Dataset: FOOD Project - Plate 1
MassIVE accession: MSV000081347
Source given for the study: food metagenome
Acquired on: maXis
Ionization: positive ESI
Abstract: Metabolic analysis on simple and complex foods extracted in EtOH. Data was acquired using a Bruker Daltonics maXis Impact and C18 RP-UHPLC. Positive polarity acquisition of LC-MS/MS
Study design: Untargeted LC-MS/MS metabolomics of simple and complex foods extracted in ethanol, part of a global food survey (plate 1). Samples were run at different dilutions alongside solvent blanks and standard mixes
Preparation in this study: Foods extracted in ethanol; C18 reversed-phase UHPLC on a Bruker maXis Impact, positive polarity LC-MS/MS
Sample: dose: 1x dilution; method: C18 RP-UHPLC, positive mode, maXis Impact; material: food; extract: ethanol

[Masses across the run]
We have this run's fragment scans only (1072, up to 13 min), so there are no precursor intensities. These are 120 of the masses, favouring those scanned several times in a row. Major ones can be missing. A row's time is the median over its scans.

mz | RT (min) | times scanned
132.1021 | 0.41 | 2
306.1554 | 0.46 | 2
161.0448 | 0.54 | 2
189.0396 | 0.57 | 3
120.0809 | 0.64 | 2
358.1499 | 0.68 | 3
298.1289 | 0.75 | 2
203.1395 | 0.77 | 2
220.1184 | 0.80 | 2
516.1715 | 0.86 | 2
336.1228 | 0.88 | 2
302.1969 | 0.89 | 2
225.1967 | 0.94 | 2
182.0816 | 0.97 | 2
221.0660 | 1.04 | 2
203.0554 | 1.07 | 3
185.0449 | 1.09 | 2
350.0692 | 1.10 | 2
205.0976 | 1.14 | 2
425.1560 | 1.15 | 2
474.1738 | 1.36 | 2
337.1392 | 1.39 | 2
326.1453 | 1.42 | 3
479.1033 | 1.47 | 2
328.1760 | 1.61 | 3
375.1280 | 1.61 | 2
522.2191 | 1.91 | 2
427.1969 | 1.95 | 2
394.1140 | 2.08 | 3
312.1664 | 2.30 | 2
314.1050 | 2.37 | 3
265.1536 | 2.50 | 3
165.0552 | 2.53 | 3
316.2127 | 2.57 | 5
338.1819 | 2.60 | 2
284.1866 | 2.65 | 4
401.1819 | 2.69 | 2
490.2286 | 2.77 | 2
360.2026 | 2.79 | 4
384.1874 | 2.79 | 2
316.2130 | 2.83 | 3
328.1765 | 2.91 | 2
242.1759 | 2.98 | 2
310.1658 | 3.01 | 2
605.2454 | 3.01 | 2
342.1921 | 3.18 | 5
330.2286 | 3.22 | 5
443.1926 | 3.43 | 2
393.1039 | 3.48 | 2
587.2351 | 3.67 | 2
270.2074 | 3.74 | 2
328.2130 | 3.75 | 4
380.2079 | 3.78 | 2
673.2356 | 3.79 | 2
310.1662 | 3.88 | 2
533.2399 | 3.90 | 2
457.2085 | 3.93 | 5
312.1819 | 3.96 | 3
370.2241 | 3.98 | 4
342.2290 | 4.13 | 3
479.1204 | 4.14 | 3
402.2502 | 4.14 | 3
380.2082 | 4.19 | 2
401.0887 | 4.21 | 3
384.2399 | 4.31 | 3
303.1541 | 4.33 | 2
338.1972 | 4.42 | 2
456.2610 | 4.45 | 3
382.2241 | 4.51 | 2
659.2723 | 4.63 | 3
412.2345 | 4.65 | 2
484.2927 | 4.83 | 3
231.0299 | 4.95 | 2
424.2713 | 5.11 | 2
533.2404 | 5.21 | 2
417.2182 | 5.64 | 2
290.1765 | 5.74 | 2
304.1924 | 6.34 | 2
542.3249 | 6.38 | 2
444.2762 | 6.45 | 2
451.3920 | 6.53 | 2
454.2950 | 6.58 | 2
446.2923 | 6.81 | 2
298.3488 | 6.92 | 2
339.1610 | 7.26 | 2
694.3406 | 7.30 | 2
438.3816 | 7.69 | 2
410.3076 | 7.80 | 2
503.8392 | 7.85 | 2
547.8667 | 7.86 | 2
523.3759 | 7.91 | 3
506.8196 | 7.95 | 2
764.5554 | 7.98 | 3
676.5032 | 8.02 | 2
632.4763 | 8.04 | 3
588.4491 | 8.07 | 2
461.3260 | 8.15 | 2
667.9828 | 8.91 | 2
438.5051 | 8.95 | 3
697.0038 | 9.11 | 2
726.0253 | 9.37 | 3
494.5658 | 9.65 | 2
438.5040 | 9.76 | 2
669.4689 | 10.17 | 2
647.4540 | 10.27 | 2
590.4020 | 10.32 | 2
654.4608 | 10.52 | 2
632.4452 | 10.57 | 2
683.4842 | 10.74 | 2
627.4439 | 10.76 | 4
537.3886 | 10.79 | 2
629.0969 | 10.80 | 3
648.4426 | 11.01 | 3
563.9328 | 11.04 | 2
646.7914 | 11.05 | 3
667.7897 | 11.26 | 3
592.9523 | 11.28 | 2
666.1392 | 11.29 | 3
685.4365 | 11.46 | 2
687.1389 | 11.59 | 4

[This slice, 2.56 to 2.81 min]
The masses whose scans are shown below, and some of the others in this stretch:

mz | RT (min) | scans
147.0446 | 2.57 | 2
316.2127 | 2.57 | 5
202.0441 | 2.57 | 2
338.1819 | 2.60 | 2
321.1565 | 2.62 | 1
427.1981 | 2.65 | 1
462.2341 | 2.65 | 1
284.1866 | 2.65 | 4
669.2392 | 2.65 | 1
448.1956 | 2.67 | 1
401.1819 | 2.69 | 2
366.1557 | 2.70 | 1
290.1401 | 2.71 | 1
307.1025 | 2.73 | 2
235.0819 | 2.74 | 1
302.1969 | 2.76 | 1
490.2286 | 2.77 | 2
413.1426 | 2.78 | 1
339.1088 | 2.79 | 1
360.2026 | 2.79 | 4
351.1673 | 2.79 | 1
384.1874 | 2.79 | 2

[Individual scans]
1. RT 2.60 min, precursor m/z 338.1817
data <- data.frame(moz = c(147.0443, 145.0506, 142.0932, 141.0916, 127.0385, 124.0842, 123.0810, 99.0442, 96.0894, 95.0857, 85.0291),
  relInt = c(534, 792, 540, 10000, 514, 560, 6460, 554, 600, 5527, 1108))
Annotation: C14H28NO8+; most likely C14H24O8 as [M+NH4]+. No structure assigned. (p = 0.94).
Peak assignments: m/z 85.0291 C4H5O2+; m/z 95.0857 C7H11+; m/z 99.0442 C5H7O2+; m/z 123.0810 C8H11O+; m/z 127.0385 C6H7O3+; m/z 141.0916 C8H13O2+; m/z 145.0506 C6H9O4+; m/z 147.0443 C9H7O2+

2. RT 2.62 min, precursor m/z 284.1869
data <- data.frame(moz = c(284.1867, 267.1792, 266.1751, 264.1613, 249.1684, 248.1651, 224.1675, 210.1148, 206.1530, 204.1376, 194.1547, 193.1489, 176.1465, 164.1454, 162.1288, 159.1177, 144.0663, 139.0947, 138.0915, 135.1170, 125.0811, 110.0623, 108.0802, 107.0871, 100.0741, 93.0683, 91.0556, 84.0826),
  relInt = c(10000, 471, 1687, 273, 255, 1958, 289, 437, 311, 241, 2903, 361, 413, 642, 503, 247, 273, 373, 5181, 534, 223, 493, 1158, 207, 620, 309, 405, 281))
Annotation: The ion is C15H26NO4+. (p = 0.99).
Peak assignments: m/z 91.0556 C7H7+; m/z 107.0871 C8H11+; m/z 108.0802 C7H10N+; m/z 135.1170 C10H15+; m/z 138.0915 C8H12NO+; m/z 144.0663 C6H10NO3+; m/z 159.1177 C12H15+; m/z 162.1288 C11H16N+; m/z 194.1547 C12H20NO+ loss of C3H6O3; m/z 210.1148 C11H16NO3+ loss of C4H10O; m/z 248.1651 C15H22NO2+ loss of 2 H2O; m/z 266.1751 C15H24NO3+ loss of H2O; m/z 284.1867 C15H26NO4+ precursor

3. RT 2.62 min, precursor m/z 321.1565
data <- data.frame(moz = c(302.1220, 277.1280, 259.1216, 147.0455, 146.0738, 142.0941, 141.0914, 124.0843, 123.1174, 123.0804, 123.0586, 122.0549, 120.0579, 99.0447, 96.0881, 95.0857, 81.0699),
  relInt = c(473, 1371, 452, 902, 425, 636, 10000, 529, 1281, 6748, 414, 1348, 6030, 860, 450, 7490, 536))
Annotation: Elutes with scan 1, and the two masses fit one molecule, C14H24O8, as [M+NH4]+ there and [M+H]+ here. The ion is then C14H25O8+.
Peak assignments: m/z 81.0699 C6H9+; m/z 95.0857 C7H11+; m/z 99.0447 C5H7O2+; m/z 120.0579 C8H8O+•; m/z 123.0804 C8H11O+; m/z 123.1174 C9H15+; m/z 141.0914 C8H13O2+; m/z 147.0455 C9H7O2+; m/z 277.1280 C12H21O7+ loss of C2H4O
Candidates for C14H24O8 [M+H]+, with the chance of each: CC1=C(OC2OC(CO)C(O)C(O)C2O)C(C)C(C)OC1O (12%); CC1COC(C)C2OC2C1OC1OC(CO)C(O)C(O)C1O (5%); O=C(O)CCCC=CCCOC1OC(CO)C(O)C(O)C1O (4%); none of these (79%)

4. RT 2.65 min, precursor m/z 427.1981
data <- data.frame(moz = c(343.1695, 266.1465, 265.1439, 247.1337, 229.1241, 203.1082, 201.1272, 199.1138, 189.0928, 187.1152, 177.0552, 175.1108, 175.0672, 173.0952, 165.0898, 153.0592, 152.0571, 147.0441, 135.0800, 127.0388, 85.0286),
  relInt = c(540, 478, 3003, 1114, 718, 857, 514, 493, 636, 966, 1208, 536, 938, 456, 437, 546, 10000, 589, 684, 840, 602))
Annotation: Mass differences fit C6H10O5 to 265.1439, C6H12O6 to 247.1337. Fragments with one fitting formula: 85.0286 C4H5O2+.

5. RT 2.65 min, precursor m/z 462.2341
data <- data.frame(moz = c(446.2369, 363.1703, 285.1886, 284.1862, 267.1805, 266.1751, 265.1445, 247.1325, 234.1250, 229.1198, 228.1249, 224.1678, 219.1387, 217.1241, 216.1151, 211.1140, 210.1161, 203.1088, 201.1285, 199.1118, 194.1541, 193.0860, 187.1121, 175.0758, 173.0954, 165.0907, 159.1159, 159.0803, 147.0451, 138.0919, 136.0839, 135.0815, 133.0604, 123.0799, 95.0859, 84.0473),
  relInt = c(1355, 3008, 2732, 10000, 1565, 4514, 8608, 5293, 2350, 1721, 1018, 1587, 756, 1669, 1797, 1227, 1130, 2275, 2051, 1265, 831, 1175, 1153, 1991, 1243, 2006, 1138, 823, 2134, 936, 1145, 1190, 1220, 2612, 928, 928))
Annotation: Fragments with one fitting formula: 135.0815 C9H11O+, 95.0859 C7H11+.

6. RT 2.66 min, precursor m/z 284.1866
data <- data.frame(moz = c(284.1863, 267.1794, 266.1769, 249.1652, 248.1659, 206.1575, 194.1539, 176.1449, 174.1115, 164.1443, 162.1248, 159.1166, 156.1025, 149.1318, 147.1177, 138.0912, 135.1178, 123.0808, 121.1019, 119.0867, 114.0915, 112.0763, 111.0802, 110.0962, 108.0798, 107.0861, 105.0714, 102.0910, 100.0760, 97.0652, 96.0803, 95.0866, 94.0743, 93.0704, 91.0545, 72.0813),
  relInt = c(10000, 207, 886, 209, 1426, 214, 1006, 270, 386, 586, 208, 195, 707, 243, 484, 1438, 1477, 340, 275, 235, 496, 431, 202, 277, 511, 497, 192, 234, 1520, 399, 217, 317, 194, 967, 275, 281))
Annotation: The ion is C15H26NO4+. (p = 0.99).
Peak assignments: m/z 72.0813 C4H10N+; m/z 91.0545 C7H7+; m/z 93.0704 C7H9+; m/z 95.0866 C7H11+; m/z 96.0803 C6H10N+; m/z 97.0652 C6H9O+; m/z 100.0760 C5H10NO+; m/z 102.0910 C5H12NO+; m/z 105.0714 C8H9+; m/z 107.0861 C8H11+; m/z 110.0962 C7H12N+; m/z 111.0802 C7H11O+; m/z 112.0763 C6H10NO+; m/z 114.0915 C6H12NO+; m/z 119.0867 C9H11+; m/z 121.1019 C9H13+; m/z 123.0808 C8H11O+; m/z 135.1178 C10H15+; m/z 138.0912 C8H12NO+; m/z 147.1177 C11H15+; m/z 156.1025 C8H14NO2+; m/z 159.1166 C12H15+; m/z 164.1443 C11H18N+; m/z 176.1449 C12H18N+; m/z 194.1539 C12H20NO+ loss of C3H6O3; m/z 248.1659 C15H22NO2+ loss of 2 H2O; m/z 266.1769 C15H24NO3+ loss of H2O; m/z 284.1863 C15H26NO4+ precursor

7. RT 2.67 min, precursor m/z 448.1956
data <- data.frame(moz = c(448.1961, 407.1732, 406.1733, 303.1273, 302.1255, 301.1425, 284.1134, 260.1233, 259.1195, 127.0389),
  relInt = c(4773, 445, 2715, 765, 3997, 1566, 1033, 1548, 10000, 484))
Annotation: Tentatively NC1=NC2NCC(CNc3ccc(C(=O)NC(CCC(=O)O)C(=O)O)cc3)NC2C(=O)N1 (C19H25N7O6, [M+H]+). (p = 0.58). Likely class: Carboxylic acids and derivatives.
Peak assignments: m/z 127.0389 C6H7O3+; m/z 302.1255 C14H16N5O3+; m/z 406.1733 C18H24N5O6+ loss of CH2N2; m/z 448.1961 C19H26N7O6+ precursor
Candidates for C19H25N7O6 [M+H]+, with the chance of each: NC1=NC2NCC(CNc3ccc(C(=O)NC(CCC(=O)O)C(=O)O)cc3)NC2C(=O)N1 (58%); none of these (42%)

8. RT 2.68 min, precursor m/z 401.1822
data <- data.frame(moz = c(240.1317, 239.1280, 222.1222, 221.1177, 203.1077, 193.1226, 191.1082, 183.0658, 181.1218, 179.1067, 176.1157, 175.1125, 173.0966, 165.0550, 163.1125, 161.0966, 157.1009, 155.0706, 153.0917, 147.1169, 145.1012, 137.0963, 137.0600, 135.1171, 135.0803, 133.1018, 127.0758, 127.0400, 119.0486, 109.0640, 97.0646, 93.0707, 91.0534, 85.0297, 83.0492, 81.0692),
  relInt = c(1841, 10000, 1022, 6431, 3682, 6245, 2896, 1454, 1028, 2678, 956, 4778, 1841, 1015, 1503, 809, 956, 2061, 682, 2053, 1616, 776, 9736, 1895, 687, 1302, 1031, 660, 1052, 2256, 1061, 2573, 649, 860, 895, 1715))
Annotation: C19H29O9+; most likely C19H28O9 as [M+H]+. No structure assigned. (p = 0.78).
Peak assignments: m/z 81.0692 C6H9+; m/z 83.0492 C5H7O+; m/z 85.0297 C4H5O2+; m/z 93.0707 C7H9+; m/z 97.0646 C6H9O+; m/z 119.0486 C8H7O+; m/z 127.0400 C6H7O3+; m/z 127.0758 C7H11O2+; m/z 133.1018 C10H13+; m/z 135.0803 C9H11O+; m/z 135.1171 C10H15+; m/z 137.0600 C8H9O2+; m/z 137.0963 C9H13O+; m/z 145.1012 C11H13+; m/z 147.1169 C11H15+; m/z 153.0917 C9H13O2+; m/z 155.0706 C8H11O3+; m/z 157.1009 C12H13+; m/z 161.0966 C11H13O+; m/z 163.1125 C11H15O+; m/z 165.0550 C9H9O3+; m/z 173.0966 C12H13O+; m/z 175.1125 C12H15O+; m/z 179.1067 C11H15O2+; m/z 181.1218 C11H17O2+; m/z 183.0658 C9H11O4+; m/z 191.1082 C12H15O2+; m/z 193.1226 C12H17O2+; m/z 203.1077 C13H15O2+; m/z 221.1177 C13H17O3+; m/z 239.1280 C13H19O4+

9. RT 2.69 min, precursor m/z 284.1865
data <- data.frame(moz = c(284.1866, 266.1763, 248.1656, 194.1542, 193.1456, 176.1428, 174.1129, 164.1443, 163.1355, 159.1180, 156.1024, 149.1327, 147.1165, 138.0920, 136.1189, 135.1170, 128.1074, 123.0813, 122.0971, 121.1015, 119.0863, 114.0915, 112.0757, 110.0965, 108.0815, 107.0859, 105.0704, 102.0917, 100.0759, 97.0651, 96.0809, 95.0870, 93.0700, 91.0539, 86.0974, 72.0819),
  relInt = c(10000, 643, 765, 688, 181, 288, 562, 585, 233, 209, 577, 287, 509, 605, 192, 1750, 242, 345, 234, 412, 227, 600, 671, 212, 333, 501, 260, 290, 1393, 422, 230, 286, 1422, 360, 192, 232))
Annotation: The ion is C15H26NO4+. (p = 0.99).
Peak assignments: m/z 72.0819 C4H10N+; m/z 86.0974 C5H12N+; m/z 91.0539 C7H7+; m/z 93.0700 C7H9+; m/z 95.0870 C7H11+; m/z 96.0809 C6H10N+; m/z 97.0651 C6H9O+; m/z 100.0759 C5H10NO+; m/z 102.0917 C5H12NO+; m/z 105.0704 C8H9+; m/z 107.0859 C8H11+; m/z 108.0815 C7H10N+; m/z 110.0965 C7H12N+; m/z 112.0757 C6H10NO+; m/z 114.0915 C6H12NO+; m/z 119.0863 C9H11+; m/z 121.1015 C9H13+; m/z 122.0971 C8H12N+; m/z 123.0813 C8H11O+; m/z 128.1074 C7H14NO+; m/z 135.1170 C10H15+; m/z 138.0920 C8H12NO+; m/z 147.1165 C11H15+; m/z 149.1327 C11H17+; m/z 156.1024 C8H14NO2+; m/z 159.1180 C12H15+; m/z 163.1355 C11H17N+•; m/z 164.1443 C11H18N+; m/z 174.1129 C8H16NO3+; m/z 193.1456 C9H21O4+ loss of C6H5N; m/z 194.1542 C12H20NO+ loss of C3H6O3; m/z 248.1656 C15H22NO2+ loss of 2 H2O; m/z 266.1763 C15H24NO3+ loss of H2O; m/z 284.1866 C15H26NO4+ precursor

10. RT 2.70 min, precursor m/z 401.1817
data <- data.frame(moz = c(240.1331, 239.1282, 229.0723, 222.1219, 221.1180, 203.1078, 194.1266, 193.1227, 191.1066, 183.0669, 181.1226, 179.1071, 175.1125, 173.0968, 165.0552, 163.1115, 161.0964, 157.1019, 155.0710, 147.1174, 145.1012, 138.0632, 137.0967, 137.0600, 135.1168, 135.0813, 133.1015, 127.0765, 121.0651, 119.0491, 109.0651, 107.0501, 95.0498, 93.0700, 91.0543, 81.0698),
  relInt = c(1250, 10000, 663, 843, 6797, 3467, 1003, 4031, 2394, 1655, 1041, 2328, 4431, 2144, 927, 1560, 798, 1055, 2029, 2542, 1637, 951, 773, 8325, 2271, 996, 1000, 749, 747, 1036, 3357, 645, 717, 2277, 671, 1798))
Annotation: C19H29O9+; most likely C19H28O9 as [M+H]+. No structure assigned. (p = 0.78).
Peak assignments: m/z 81.0698 C6H9+; m/z 91.0543 C7H7+; m/z 93.0700 C7H9+; m/z 95.0498 C6H7O+; m/z 107.0501 C7H7O+; m/z 109.0651 C7H9O+; m/z 119.0491 C8H7O+; m/z 121.0651 C8H9O+; m/z 127.0765 C7H11O2+; m/z 133.1015 C10H13+; m/z 135.0813 C9H11O+; m/z 135.1168 C10H15+; m/z 137.0600 C8H9O2+; m/z 137.0967 C9H13O+; m/z 145.1012 C11H13+; m/z 147.1174 C11H15+; m/z 155.0710 C8H11O3+; m/z 157.1019 C12H13+; m/z 161.0964 C11H13O+; m/z 163.1115 C11H15O+; m/z 165.0552 C9H9O3+; m/z 173.0968 C12H13O+; m/z 175.1125 C12H15O+; m/z 179.1071 C11H15O2+; m/z 181.1226 C11H17O2+; m/z 183.0669 C9H11O4+; m/z 191.1066 C12H15O2+; m/z 193.1227 C12H17O2+; m/z 203.1078 C13H15O2+; m/z 221.1180 C13H17O3+; m/z 229.0723 C10H13O6+; m/z 239.1282 C13H19O4+

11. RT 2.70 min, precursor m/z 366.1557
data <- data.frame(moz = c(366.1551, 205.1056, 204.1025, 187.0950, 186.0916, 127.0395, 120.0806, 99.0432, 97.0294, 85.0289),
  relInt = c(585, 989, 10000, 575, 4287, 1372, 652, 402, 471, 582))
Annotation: C18H24NO7+; most likely C18H23NO7 as [M+H]+. No structure assigned. (p = 0.83).
Peak assignments: m/z 85.0289 C4H5O2+; m/z 97.0294 C5H5O2+; m/z 120.0806 C8H10N+; m/z 127.0395 C6H7O3+; m/z 186.0916 C12H12NO+; m/z 204.1025 C12H14NO2+; m/z 366.1551 C18H24NO7+ precursor
Candidates for C18H23NO7 [M+H]+, with the chance of each: O=C(CCCc1c[nH]c2ccccc12)OC1OC(CO)C(O)C(O)C1O (18%); OCC1OC(OCCNc2cc(O)cc3ccccc23)C(O)C(O)C1O (in silico) (5%); none of these (77%)

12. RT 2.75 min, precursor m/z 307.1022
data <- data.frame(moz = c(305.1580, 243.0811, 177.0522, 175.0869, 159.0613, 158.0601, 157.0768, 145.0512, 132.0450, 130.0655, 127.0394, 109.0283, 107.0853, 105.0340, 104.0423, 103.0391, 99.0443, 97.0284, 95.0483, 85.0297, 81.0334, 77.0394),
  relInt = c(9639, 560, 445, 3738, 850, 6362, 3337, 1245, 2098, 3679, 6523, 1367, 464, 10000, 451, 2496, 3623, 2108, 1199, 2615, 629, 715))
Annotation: The ion is C12H19O9+. A better scan would help confirm this.

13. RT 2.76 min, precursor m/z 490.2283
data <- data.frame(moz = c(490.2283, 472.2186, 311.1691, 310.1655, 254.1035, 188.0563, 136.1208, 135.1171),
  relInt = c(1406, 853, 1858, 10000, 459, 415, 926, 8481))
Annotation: Mass differences fit C6H12O6 to 310.1655. Fragments with one fitting formula: 135.1171 C10H15+.

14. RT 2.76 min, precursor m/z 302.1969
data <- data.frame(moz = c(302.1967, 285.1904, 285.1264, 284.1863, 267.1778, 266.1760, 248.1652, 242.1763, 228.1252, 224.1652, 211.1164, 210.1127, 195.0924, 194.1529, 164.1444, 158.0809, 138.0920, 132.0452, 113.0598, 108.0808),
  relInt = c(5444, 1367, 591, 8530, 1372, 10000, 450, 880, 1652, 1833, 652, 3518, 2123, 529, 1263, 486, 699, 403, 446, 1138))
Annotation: C15H28NO5+; most likely C15H27NO5 as [M+H]+. No structure assigned. (p = 0.93).
Peak assignments: m/z 108.0808 C7H10N+; m/z 113.0598 C6H9O2+; m/z 132.0452 C8H6NO+; m/z 138.0920 C8H12NO+; m/z 158.0809 C7H12NO3+; m/z 164.1444 C11H18N+; m/z 224.1652 C13H22NO2+ loss of C2H6O3; m/z 228.1252 C11H18NO4+ loss of C4H10O; m/z 242.1763 C13H24NO3+ loss of C2H4O2; m/z 248.1652 C15H22NO2+ loss of 3 H2O; m/z 266.1760 C15H24NO3+ loss of 2 H2O; m/z 284.1863 C15H26NO4+ loss of H2O; m/z 302.1967 C15H28NO5+ precursor

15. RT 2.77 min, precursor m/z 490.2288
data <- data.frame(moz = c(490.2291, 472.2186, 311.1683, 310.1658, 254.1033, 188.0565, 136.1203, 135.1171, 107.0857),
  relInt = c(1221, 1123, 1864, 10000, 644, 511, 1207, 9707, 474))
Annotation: Mass differences fit H2O to 472.2186, C6H12O6 to 310.1658. Fragments with one fitting formula: 135.1171 C10H15+.

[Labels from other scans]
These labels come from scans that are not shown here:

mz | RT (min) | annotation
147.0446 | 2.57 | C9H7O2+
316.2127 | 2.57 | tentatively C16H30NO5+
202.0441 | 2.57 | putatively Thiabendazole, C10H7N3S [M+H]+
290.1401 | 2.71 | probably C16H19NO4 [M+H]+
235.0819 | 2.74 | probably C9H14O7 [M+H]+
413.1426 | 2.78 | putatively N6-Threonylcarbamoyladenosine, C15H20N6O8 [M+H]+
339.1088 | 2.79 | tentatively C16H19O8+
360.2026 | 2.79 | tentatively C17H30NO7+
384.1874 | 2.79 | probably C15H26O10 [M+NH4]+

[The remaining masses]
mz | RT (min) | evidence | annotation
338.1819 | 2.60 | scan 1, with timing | probably [M+NH4]+ of the molecule that gives 321.1565 (C14H24O8)
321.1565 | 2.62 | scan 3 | probably C14H24O8 [M+H]+
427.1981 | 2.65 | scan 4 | not assigned
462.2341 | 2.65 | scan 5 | not assigned
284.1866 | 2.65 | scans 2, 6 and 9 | C15H26NO4+
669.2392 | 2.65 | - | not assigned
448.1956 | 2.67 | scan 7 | tentatively NC1=NC2NCC(CNc3ccc(C(=O)NC(CCC(=O)O)C(=O)O)cc3)NC2C(=O)N1, C19H25N7O6 [M+H]+
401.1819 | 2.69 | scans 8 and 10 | probably C19H28O9 [M+H]+
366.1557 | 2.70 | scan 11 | probably C18H23NO7 [M+H]+
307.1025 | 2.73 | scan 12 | probably C12H19O9+
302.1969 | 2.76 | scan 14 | probably C15H27NO5 [M+H]+
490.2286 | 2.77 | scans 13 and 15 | not assigned
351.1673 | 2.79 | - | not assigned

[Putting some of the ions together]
- At 2.62 min, 2 masses probably come from one molecule, C14H24O8: 321.1565 [M+H]+ and 338.1819 [M+NH4]+.